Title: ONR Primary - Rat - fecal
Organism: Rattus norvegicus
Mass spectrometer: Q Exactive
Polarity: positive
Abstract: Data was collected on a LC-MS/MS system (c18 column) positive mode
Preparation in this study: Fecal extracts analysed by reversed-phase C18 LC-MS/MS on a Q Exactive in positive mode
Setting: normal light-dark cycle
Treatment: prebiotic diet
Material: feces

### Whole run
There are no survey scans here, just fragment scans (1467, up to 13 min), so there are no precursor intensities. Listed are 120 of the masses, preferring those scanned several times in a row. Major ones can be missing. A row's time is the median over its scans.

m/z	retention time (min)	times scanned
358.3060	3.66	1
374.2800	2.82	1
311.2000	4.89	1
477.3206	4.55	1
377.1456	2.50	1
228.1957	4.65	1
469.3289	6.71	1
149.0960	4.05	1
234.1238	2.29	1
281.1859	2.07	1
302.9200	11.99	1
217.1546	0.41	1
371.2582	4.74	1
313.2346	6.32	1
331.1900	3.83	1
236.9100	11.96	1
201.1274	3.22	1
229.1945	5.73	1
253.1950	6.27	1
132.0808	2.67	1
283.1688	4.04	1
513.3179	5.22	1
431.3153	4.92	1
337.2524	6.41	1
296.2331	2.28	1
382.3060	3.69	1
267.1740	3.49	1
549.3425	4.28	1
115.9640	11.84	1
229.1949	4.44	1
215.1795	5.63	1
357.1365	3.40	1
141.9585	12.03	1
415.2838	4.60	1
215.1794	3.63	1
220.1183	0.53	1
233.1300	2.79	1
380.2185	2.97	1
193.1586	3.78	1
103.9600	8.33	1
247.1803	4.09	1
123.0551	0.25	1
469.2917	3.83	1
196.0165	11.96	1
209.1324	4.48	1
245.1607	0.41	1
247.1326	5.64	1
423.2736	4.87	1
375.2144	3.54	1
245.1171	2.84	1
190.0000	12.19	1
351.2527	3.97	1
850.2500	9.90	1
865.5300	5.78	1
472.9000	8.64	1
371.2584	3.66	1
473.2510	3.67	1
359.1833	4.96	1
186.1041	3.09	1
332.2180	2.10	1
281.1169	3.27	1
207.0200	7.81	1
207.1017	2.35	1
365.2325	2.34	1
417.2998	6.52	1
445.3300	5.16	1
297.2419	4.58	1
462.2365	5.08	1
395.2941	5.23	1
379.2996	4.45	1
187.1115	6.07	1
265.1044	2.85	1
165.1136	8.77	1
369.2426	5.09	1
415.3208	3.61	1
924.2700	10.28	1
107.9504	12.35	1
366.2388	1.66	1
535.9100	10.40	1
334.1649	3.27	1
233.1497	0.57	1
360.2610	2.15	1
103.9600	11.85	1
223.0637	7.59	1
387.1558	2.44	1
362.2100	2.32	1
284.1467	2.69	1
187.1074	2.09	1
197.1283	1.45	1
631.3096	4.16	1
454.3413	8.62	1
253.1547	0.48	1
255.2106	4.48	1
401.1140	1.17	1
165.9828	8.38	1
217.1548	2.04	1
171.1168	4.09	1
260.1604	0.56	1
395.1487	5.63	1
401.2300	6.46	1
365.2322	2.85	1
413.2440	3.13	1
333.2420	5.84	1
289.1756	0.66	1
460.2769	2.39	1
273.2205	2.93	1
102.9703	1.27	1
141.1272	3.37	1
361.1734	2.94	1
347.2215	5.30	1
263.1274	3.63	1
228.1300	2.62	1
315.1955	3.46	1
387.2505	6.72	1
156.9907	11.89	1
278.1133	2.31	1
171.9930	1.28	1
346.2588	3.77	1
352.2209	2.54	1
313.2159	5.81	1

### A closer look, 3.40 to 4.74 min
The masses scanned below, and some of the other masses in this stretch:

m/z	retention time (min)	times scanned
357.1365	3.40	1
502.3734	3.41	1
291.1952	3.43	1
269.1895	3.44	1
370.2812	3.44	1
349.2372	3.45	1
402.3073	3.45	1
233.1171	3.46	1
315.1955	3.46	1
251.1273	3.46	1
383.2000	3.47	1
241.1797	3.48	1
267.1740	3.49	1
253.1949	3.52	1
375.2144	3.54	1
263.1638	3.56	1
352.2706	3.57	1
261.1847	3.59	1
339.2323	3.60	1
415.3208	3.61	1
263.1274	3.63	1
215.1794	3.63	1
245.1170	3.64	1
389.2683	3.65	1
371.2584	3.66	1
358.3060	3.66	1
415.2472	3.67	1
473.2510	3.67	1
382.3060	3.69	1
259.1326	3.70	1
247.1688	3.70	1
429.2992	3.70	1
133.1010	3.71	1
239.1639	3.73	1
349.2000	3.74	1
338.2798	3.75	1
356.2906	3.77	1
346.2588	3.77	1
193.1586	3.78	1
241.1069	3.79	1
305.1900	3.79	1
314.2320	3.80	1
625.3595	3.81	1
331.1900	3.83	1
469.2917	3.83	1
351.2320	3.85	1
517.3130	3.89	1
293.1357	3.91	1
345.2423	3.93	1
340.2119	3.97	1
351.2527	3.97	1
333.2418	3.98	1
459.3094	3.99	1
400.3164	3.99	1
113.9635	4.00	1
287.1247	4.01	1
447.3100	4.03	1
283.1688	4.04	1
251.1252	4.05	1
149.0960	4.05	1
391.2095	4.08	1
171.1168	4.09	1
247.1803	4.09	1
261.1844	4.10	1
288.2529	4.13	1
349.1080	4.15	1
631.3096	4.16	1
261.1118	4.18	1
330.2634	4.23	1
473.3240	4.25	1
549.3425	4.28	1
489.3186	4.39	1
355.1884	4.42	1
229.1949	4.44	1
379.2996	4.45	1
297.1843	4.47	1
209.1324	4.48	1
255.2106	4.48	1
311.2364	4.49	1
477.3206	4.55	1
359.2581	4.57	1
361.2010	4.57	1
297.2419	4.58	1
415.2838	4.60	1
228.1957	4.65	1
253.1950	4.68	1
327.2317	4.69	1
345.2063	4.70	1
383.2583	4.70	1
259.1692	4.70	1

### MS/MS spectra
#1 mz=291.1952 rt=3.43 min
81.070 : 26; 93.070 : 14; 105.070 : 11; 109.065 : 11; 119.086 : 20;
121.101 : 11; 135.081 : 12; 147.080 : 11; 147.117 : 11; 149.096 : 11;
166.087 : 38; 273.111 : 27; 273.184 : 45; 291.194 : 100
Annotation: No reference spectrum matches. Formula: undetermined. Neutral losses: H2O to 273.184. By mass alone: 149.096 C10H13O+, 147.117 C11H15+, 135.081 C9H11O+, 121.101 C9H13+, 119.086 C9H11+, 109.065 C7H9O+, 105.070 C8H9+, 93.070 C7H9+, 81.070 C6H9+.

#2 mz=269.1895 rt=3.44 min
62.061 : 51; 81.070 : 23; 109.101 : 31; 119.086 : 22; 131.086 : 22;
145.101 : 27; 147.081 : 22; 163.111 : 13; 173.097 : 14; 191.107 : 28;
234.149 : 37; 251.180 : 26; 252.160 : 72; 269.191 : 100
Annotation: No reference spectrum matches. Formula: undetermined. Neutral losses: H2O to 251.180. By mass alone: 145.101 C11H13+, 131.086 C10H11+, 119.086 C9H11+, 109.101 C8H13+, 81.070 C6H9+, 62.061 C2H8NO+.

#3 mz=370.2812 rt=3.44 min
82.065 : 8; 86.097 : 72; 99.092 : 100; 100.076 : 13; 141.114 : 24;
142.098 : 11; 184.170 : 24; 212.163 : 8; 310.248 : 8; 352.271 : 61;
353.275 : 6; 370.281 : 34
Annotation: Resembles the [M+H]+ spectrum of leupeptin (CC(=O)NC(CC(C)C)C(=O)NC(CC(C)C)C(=O)NC(C=O)CCCN=C(N)N, m/z 427.3027); the precursor differs by -C2H3NO. That gives C18H35N5O3 ([M+H]+). The formula is firmer than the structure.
Peak formulas, by exact mass: 82.065 C5H8N+; 86.097 C5H12N+; 99.092 C5H11N2+; 100.076 C5H10NO+; 141.114 C6H13N4+; 142.098 C6H12N3O+; 310.248 C17H32N3O2+; 352.271 C18H34N5O2+; 370.281 C18H36N5O3+ (precursor)

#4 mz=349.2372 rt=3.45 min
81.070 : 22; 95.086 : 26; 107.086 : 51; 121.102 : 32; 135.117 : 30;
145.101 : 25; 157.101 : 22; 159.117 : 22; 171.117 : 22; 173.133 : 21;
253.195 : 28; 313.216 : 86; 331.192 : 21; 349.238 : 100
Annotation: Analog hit: cholic acid | CC(CCC(=O)O)C1CCC2C3C(O)CC4CC(O)CCC4(C)C3CC(O)C12C | [M+H-H2O]+ | delta -42.0470 | -C3H6. Ion formula C21H33O4+. Treat the relationship as a lead only.
Peak formulas, by exact mass: 81.070 C6H9+; 95.086 C7H11+; 107.086 C8H11+; 121.102 C9H13+; 135.117 C10H15+; 145.101 C11H13+; 157.101 C12H13+; 159.117 C12H15+; 171.117 C13H15+; 173.133 C13H17+; 313.216 C21H29O2+; 349.238 C21H33O4+ (precursor)

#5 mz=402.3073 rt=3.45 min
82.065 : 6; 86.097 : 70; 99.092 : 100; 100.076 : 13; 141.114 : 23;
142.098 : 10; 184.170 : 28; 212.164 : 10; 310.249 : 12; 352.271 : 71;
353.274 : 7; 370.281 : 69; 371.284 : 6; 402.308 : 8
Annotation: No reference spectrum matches. Formula: undetermined. Neutral losses: CH4O to 370.281. By mass alone: 142.098 C6H12N3O+, 141.114 C6H13N4+, 100.076 C5H10NO+, 99.092 C5H11N2+, 86.097 C5H12N+, 82.065 C5H8N+. Commonly read as 86.097 (leucine or isoleucine immonium), though other structures fit.

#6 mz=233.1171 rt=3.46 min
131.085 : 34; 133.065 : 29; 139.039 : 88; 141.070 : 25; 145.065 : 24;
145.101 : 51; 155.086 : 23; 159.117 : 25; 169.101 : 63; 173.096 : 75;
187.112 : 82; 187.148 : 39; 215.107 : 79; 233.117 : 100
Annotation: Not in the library, but it fragments like Terrecyclic Acid (C=C1C(=O)CC2C3CCC(C(=O)O)C12CC3(C)C) offset by -16.0313 = -CH4. Formula C14H16O3, [M+H]+. Treat the relationship as a lead only.
Peak formulas, by exact mass: 131.085 C10H11+; 133.065 C9H9O+; 141.070 C11H9+; 145.065 C10H9O+; 145.101 C11H13+; 155.086 C12H11+; 159.117 C12H15+; 169.101 C13H13+; 173.096 C12H13O+; 187.112 C13H15O+; 215.107 C14H15O2+; 233.117 C14H17O3+ (precursor)

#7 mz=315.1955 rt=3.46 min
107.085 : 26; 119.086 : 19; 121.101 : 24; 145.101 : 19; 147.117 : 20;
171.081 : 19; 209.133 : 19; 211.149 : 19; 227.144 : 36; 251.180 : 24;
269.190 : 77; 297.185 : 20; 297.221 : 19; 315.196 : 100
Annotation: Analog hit: 7-hydroxy-1,4a-dimethyl-9-oxo-7-propan-2-yl-2,3,4,4b,5,6,10,10a-octahydrophenanthrene-1-carboxylic acid | CC(C)C1(O)C=C2C(=O)CC3C(C)(C(=O)O)CCCC3(C)C2CC1 | [M+H-H2O]+ | delta -2.0157 | -H2. That gives C20H27O3+. Treat the relationship as a lead only.
Peak formulas, by exact mass: 107.085 C8H11+; 119.086 C9H11+; 121.101 C9H13+; 145.101 C11H13+; 147.117 C11H15+; 171.081 C12H11O+; 209.133 C16H17+; 211.149 C16H19+; 251.180 C19H23+; 269.190 C19H25O+; 297.185 C20H25O2+; 315.196 C20H27O3+ (precursor)

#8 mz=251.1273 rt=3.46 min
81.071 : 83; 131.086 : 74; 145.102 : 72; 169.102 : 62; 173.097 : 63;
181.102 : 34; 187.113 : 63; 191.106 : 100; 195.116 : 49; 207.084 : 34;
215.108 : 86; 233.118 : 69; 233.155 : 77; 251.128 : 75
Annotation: Ion formula C14H19O4+; adduct and structure open.
Structure candidates for C14H18O4 [M+H]+, most likely first: O=C1CCC2(CCC3CCC4(CCC(=O)O4)C32)O1: 0.21; none of these: 0.79
Peak formulas, by exact mass: 81.071 C6H9+; 131.086 C10H11+; 145.102 C11H13+; 169.102 C13H13+; 173.097 C12H13O+; 187.113 C13H15O+; 191.106 C12H15O2+; 233.118 C14H17O3+; 251.128 C14H19O4+ (precursor)

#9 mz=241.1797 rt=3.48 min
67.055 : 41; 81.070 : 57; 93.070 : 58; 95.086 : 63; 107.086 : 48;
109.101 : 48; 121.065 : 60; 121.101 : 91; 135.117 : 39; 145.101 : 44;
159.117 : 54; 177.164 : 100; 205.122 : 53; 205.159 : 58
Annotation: Ion C14H25O3+, likely [M+H]+ of C14H24O3; structure open.
Peak formulas, by exact mass: 67.055 C5H7+; 81.070 C6H9+; 93.070 C7H9+; 95.086 C7H11+; 107.086 C8H11+; 109.101 C8H13+; 121.065 C8H9O+; 121.101 C9H13+; 135.117 C10H15+; 145.101 C11H13+; 159.117 C12H15+; 177.164 C13H21+; 205.159 C14H21O+

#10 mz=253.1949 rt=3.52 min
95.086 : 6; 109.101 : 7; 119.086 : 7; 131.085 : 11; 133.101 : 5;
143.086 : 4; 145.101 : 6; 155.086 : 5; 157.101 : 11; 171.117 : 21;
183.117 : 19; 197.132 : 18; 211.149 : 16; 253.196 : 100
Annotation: Ion formula C19H25+; adduct and structure open.
Peak formulas, by exact mass: 95.086 C7H11+; 109.101 C8H13+; 119.086 C9H11+; 131.085 C10H11+; 133.101 C10H13+; 143.086 C11H11+; 145.101 C11H13+; 155.086 C12H11+; 157.101 C12H13+; 171.117 C13H15+; 183.117 C14H15+; 197.132 C15H17+; 211.149 C16H19+; 253.196 C19H25+ (precursor)

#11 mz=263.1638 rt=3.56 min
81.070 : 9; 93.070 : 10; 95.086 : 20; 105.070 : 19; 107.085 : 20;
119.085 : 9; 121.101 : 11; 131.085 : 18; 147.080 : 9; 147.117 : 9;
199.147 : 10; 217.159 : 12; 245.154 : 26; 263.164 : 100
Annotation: [M+H-H2O]+ of C16H24O4, probably CC1CCCC=CC2CC(O)CC2C(O)C=CC(=O)O1.
Structure candidates, most likely first: CC1CCCC=CC2CC(O)CC2C(O)C=CC(=O)O1 as [M+H-H2O]+: 0.80; C=C1CCC2C1CC1=C(C)C(=O)OC1(C)CC2(C)O as [M+H]+: 0.04; none of these: 0.16
Peak formulas, by exact mass: 81.070 C6H9+; 93.070 C7H9+; 95.086 C7H11+; 105.070 C8H9+; 107.085 C8H11+; 119.085 C9H11+; 121.101 C9H13+; 131.085 C10H11+; 147.080 C10H11O+; 147.117 C11H15+; 217.159 C15H21O+; 245.154 C16H21O2+; 263.164 C16H23O3+ (precursor)

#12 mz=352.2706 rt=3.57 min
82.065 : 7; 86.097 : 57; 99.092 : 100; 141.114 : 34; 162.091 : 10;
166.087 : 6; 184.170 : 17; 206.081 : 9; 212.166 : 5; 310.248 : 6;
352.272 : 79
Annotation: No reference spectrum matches. Candidate ion formulas, none certain: C18H34N5O2+ 0.87. If right, neutral C18H33N5O2, [M+H]+. If C18H34N5O2+: assigned product ions: 310.248 C17H32N3O2+, 212.166 C12H22NO2+, 184.170 C11H22NO+, 166.087 C9H12NO2+, 162.091 C10H12NO+, 141.114 C6H13N4+, 99.092 C5H11N2+, 86.097 C5H12N+, 82.065 C5H8N+.

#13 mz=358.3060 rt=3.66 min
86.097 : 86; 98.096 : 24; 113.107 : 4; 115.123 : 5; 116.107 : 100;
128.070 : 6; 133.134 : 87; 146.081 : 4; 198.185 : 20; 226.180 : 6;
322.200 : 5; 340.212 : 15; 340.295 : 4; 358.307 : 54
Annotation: Ion C19H40N3O3+, likely [M+H]+ of C19H39N3O3; structure open. Class: Carboxylic acids and derivatives.
Peak formulas, by exact mass: 86.097 C5H12N+; 98.096 C6H12N+; 115.123 C6H15N2+; 116.107 C6H14NO+; 128.070 C6H10NO2+; 133.134 C6H17N2O+; 146.081 C6H12NO3+; 198.185 C12H24NO+; 226.180 C13H24NO2+; 340.295 C19H38N3O2+; 358.307 C19H40N3O3+ (precursor)

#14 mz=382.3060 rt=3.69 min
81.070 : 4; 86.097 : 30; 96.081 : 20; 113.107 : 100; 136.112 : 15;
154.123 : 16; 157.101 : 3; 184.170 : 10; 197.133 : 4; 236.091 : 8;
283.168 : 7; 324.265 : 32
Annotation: Tentative composition C21H40N3O3+.
Peak formulas, by exact mass: 86.097 C5H12N+; 96.081 C6H10N+; 113.107 C6H13N2+; 136.112 C9H14N+; 154.123 C9H16NO+; 184.170 C11H22NO+; 324.265 C18H34N3O2+

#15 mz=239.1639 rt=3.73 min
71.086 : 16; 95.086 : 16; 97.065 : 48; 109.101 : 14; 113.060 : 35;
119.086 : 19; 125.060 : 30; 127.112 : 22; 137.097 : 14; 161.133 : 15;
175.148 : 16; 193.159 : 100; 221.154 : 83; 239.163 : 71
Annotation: [M+H]+ of C14H22O3. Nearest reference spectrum 3,4-Dimethyl-5-pentyl-2-furanpropanoic acid, CCCCCc1oc(CCC(=O)O)c(C)c1C; the fit is partial, so an isomer is as likely.
Peak formulas, by exact mass: 71.086 C5H11+; 95.086 C7H11+; 109.101 C8H13+; 119.086 C9H11+; 137.097 C9H13O+; 175.148 C13H19+; 193.159 C13H21O+; 221.154 C14H21O2+; 239.163 C14H23O3+ (precursor)

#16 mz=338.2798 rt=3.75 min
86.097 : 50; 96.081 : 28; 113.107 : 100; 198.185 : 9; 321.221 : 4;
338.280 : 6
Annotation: Tentative composition C19H36N3O2+. Class: Carboxylic acids and derivatives.
Peak formulas, by exact mass: 86.097 C5H12N+; 96.081 C6H10N+; 113.107 C6H13N2+; 198.185 C12H24NO+; 338.280 C19H36N3O2+ (precursor)

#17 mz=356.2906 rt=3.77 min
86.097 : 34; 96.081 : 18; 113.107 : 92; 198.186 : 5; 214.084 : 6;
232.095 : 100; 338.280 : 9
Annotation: Tentative composition C19H38N3O3+. This ion alone may not settle the call.
Peak formulas, by exact mass: 86.097 C5H12N+; 96.081 C6H10N+; 113.107 C6H13N2+; 198.186 C12H24NO+; 338.280 C19H36N3O2+

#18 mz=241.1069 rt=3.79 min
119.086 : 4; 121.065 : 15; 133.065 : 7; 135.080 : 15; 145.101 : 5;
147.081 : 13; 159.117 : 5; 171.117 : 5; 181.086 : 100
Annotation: Ion C12H17O5+, likely [M+H]+ of C12H16O5; structure open.
Peak formulas, by exact mass: 119.086 C9H11+; 121.065 C8H9O+; 133.065 C9H9O+; 135.080 C9H11O+; 145.101 C11H13+; 147.081 C10H11O+; 181.086 C10H13O3+

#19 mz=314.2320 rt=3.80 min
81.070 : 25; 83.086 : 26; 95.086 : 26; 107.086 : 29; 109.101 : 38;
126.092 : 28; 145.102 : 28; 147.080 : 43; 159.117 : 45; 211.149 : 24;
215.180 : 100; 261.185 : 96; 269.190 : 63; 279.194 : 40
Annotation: Ion formula C17H32NO4+; adduct and structure open.
Peak formulas, by exact mass: 81.070 C6H9+; 83.086 C6H11+; 95.086 C7H11+; 107.086 C8H11+; 109.101 C8H13+; 145.102 C11H13+; 147.080 C10H11O+; 159.117 C12H15+; 211.149 C16H19+; 215.180 C16H23+; 261.185 C17H25O2+

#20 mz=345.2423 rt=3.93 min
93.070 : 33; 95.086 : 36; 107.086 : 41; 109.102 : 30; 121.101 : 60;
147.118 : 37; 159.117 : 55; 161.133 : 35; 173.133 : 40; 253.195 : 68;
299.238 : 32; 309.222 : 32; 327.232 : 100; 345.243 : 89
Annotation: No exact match. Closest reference: 3-alpha-7-beta-12-keto, CC(CCC(=O)O)C1CCC2C3C(O)CC4CC(O)CCC4(C)C3CC(=O)C12C ([M+H-2H2O]+ 371.2581), shifted by -26.0157 (-C2H2). That gives C22H33O3+. Treat the relationship as a lead only.
Peak formulas, by exact mass: 93.070 C7H9+; 95.086 C7H11+; 107.086 C8H11+; 109.102 C8H13+; 121.101 C9H13+; 147.118 C11H15+; 159.117 C12H15+; 161.133 C12H17+; 173.133 C13H17+; 253.195 C19H25+; 299.238 C21H31O+; 309.222 C22H29O+; 327.232 C22H31O2+; 345.243 C22H33O3+ (precursor)

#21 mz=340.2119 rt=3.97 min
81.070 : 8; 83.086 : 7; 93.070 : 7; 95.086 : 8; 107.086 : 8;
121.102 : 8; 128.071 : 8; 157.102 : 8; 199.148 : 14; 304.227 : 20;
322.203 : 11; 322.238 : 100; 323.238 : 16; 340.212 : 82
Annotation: Tentative composition C18H30NO5+.

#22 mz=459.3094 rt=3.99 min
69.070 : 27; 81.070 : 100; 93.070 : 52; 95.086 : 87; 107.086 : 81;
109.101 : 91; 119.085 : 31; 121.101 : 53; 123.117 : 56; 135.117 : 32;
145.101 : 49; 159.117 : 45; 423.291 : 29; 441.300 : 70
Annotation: Precursor ion composition C28H43O5+; no structure assigned.
Peak formulas, by exact mass: 69.070 C5H9+; 81.070 C6H9+; 93.070 C7H9+; 95.086 C7H11+; 107.086 C8H11+; 109.101 C8H13+; 119.085 C9H11+; 121.101 C9H13+; 123.117 C9H15+; 135.117 C10H15+; 145.101 C11H13+; 159.117 C12H15+; 423.291 C28H39O3+; 441.300 C28H41O4+

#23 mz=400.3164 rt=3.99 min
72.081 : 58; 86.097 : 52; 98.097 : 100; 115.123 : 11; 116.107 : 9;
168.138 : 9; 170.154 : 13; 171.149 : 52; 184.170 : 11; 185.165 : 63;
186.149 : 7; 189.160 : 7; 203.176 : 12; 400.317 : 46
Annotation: Tentative composition C21H42N3O4+.
Peak formulas, by exact mass: 72.081 C4H10N+; 86.097 C5H12N+; 98.097 C6H12N+; 115.123 C6H15N2+; 116.107 C6H14NO+; 168.138 C10H18NO+; 170.154 C10H20NO+; 171.149 C9H19N2O+; 184.170 C11H22NO+; 185.165 C10H21N2O+; 186.149 C10H20NO2+; 189.160 C9H21N2O2+; 203.176 C10H23N2O2+; 400.317 C21H42N3O4+ (precursor)

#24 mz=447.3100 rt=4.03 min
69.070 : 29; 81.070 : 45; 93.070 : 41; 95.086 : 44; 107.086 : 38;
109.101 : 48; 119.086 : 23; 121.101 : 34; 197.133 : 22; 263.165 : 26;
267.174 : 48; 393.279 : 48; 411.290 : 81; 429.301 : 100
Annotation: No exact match. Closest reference: cholic acid, CC(CCC(=O)O)C1CCC2C3C(O)CC4CC(O)CCC4(C)C3CC(O)C12C ([M+H-H2O]+ 391.2843), shifted by +56.0262 (+C3H4O). That gives C27H43O5+. The link is tentative.
Peak formulas, by exact mass: 69.070 C5H9+; 81.070 C6H9+; 93.070 C7H9+; 95.086 C7H11+; 107.086 C8H11+; 109.101 C8H13+; 119.086 C9H11+; 121.101 C9H13+; 393.279 C27H37O2+; 411.290 C27H39O3+; 429.301 C27H41O4+

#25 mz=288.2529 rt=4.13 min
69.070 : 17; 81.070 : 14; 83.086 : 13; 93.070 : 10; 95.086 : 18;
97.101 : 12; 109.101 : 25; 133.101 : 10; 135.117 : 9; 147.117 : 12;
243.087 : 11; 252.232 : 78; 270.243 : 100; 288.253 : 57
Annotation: Ion C16H34NO3+, likely [M+H]+ of C16H33NO3; structure open.
Peak formulas, by exact mass: 69.070 C5H9+; 81.070 C6H9+; 83.086 C6H11+; 93.070 C7H9+; 95.086 C7H11+; 97.101 C7H13+; 109.101 C8H13+; 133.101 C10H13+; 135.117 C10H15+; 147.117 C11H15+; 252.232 C16H30NO+; 270.243 C16H32NO2+; 288.253 C16H34NO3+ (precursor)

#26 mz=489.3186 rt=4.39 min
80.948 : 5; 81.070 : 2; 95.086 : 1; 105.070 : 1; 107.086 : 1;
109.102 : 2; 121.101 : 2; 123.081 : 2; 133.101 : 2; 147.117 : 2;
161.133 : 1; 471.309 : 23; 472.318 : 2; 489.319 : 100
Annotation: Ion C27H46NaO6+, likely [M+Na]+ of C27H46O6; structure open.
Peak formulas, by exact mass: 81.070 C6H9+; 95.086 C7H11+; 105.070 C8H9+; 107.086 C8H11+; 109.102 C8H13+; 121.101 C9H13+; 123.081 C8H11O+; 133.101 C10H13+; 147.117 C11H15+; 161.133 C12H17+; 471.309 C27H44NaO5+; 489.319 C27H46NaO6+ (precursor)

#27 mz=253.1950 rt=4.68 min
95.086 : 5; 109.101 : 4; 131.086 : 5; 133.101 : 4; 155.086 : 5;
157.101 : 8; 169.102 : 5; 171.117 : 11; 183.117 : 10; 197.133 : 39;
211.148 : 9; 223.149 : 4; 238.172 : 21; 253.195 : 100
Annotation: Ion formula C19H25+; adduct and structure open.
Peak formulas, by exact mass: 95.086 C7H11+; 109.101 C8H13+; 131.086 C10H11+; 133.101 C10H13+; 155.086 C12H11+; 157.101 C12H13+; 169.102 C13H13+; 171.117 C13H15+; 183.117 C14H15+; 197.133 C15H17+; 211.148 C16H19+; 223.149 C17H19+; 238.172 C18H22+•; 253.195 C19H25+ (precursor)

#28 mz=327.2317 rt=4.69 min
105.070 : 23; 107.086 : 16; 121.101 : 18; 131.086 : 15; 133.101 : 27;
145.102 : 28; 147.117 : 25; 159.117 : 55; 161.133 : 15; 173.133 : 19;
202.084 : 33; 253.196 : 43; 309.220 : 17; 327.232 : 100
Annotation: Ion formula C22H31O2+; adduct and structure open. Class: Steroids and steroid derivatives.
Peak formulas, by exact mass: 105.070 C8H9+; 107.086 C8H11+; 121.101 C9H13+; 131.086 C10H11+; 133.101 C10H13+; 145.102 C11H13+; 147.117 C11H15+; 159.117 C12H15+; 161.133 C12H17+; 173.133 C13H17+; 253.196 C19H25+; 309.220 C22H29O+; 327.232 C22H31O2+ (precursor)

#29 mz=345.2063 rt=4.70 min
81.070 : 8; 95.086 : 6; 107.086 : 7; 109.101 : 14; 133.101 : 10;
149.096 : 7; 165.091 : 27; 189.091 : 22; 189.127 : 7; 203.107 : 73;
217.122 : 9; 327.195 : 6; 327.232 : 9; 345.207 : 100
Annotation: Ion formula C21H29O4+; adduct and structure open.
Peak formulas, by exact mass: 81.070 C6H9+; 95.086 C7H11+; 107.086 C8H11+; 109.101 C8H13+; 133.101 C10H13+; 149.096 C10H13O+; 165.091 C10H13O2+; 189.091 C12H13O2+; 189.127 C13H17O+; 203.107 C13H15O2+; 217.122 C14H17O2+; 327.195 C21H27O3+; 345.207 C21H29O4+ (precursor)

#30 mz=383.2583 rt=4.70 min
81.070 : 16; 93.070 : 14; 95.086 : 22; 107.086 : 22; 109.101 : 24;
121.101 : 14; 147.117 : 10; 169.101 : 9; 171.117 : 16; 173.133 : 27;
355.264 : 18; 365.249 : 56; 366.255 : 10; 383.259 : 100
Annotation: Ion formula C25H35O3+; adduct and structure open.
Peak formulas, by exact mass: 81.070 C6H9+; 93.070 C7H9+; 95.086 C7H11+; 107.086 C8H11+; 109.101 C8H13+; 121.101 C9H13+; 147.117 C11H15+; 169.101 C13H13+; 171.117 C13H15+; 173.133 C13H17+; 355.264 C24H35O2+; 365.249 C25H33O2+; 366.255 C25H34O2+•; 383.259 C25H35O3+ (precursor)

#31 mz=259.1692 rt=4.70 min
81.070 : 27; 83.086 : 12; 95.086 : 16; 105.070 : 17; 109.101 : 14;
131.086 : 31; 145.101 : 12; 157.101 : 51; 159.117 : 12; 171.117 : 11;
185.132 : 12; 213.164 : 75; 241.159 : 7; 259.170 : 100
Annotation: Ion formula C17H23O2+; adduct and structure open.
Structure candidates for C17H22O2 [M+H]+, most likely first: CC1(C(=O)O)CCCC2(C)c3ccccc3CCC12: 0.14; none of these: 0.86
Peak formulas, by exact mass: 81.070 C6H9+; 83.086 C6H11+; 95.086 C7H11+; 105.070 C8H9+; 109.101 C8H13+; 131.086 C10H11+; 145.101 C11H13+; 157.101 C12H13+; 159.117 C12H15+; 171.117 C13H15+; 185.132 C14H17+; 213.164 C16H21+; 241.159 C17H21O+; 259.170 C17H23O2+ (precursor)

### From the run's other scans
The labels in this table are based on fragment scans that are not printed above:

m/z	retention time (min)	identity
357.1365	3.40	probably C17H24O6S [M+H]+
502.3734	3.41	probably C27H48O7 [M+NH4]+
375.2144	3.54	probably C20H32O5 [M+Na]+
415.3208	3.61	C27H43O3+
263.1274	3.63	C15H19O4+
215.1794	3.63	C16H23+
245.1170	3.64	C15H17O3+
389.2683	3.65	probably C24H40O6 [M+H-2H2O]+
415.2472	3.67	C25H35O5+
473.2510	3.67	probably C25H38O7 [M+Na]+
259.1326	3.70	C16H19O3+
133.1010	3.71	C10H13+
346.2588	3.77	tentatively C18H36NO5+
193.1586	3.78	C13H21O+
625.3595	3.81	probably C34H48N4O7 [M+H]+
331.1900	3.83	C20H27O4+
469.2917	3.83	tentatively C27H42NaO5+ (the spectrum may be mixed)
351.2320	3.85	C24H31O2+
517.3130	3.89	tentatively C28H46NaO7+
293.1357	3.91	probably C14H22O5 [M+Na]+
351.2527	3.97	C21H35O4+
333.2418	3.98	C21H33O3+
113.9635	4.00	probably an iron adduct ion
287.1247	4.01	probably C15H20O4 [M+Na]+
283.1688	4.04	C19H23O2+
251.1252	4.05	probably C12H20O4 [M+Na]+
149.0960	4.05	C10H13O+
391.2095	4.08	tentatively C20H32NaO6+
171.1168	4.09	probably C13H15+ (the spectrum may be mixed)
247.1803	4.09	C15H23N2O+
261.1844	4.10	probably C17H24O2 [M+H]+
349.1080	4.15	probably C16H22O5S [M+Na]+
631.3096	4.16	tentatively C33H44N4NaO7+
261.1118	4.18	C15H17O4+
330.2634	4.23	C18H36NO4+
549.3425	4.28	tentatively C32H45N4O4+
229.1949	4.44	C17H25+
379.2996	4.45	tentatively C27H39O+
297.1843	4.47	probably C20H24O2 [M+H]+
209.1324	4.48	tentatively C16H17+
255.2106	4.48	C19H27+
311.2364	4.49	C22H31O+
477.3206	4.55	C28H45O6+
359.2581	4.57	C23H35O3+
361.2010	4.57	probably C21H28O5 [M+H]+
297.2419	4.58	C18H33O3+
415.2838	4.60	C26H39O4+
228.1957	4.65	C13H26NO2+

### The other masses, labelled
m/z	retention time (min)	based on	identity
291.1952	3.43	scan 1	unlabelled
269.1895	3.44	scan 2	unlabelled
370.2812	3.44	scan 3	probably C18H35N5O3 [M+H]+
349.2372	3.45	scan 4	C21H33O4+
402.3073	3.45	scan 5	unlabelled
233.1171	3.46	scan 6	probably C14H16O3 [M+H]+
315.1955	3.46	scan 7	C20H27O3+
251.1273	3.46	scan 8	C14H19O4+
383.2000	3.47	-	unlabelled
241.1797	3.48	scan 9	probably C14H24O3 [M+H]+
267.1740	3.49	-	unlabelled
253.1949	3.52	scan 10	C19H25+
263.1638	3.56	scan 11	likely CC1CCCC=CC2CC(O)CC2C(O)C=CC(=O)O1, C16H24O4 [M+H-H2O]+
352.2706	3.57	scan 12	unlabelled
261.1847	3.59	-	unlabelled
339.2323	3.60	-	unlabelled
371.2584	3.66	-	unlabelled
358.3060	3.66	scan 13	probably C19H39N3O3 [M+H]+
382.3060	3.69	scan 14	tentatively C21H40N3O3+
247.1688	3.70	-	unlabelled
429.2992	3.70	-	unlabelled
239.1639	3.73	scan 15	tentatively 3,4-Dimethyl-5-pentyl-2-furanpropanoic acid or an isomer, C14H22O3 [M+H]+
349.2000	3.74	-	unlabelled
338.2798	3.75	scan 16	tentatively C19H36N3O2+
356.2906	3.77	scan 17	tentatively C19H38N3O3+
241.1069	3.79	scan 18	probably C12H16O5 [M+H]+
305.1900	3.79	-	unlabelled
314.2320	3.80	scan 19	C17H32NO4+
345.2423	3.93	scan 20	C22H33O3+
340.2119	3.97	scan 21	tentatively C18H30NO5+
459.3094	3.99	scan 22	C28H43O5+
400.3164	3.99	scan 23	tentatively C21H42N3O4+
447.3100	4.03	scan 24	C27H43O5+
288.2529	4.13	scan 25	probably C16H33NO3 [M+H]+
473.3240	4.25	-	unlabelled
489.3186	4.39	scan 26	probably C27H46O6 [M+Na]+
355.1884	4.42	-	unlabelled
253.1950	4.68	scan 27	C19H25+
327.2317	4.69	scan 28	C22H31O2+
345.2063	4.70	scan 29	C21H29O4+
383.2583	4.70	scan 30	C25H35O3+
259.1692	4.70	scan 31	C17H23O2+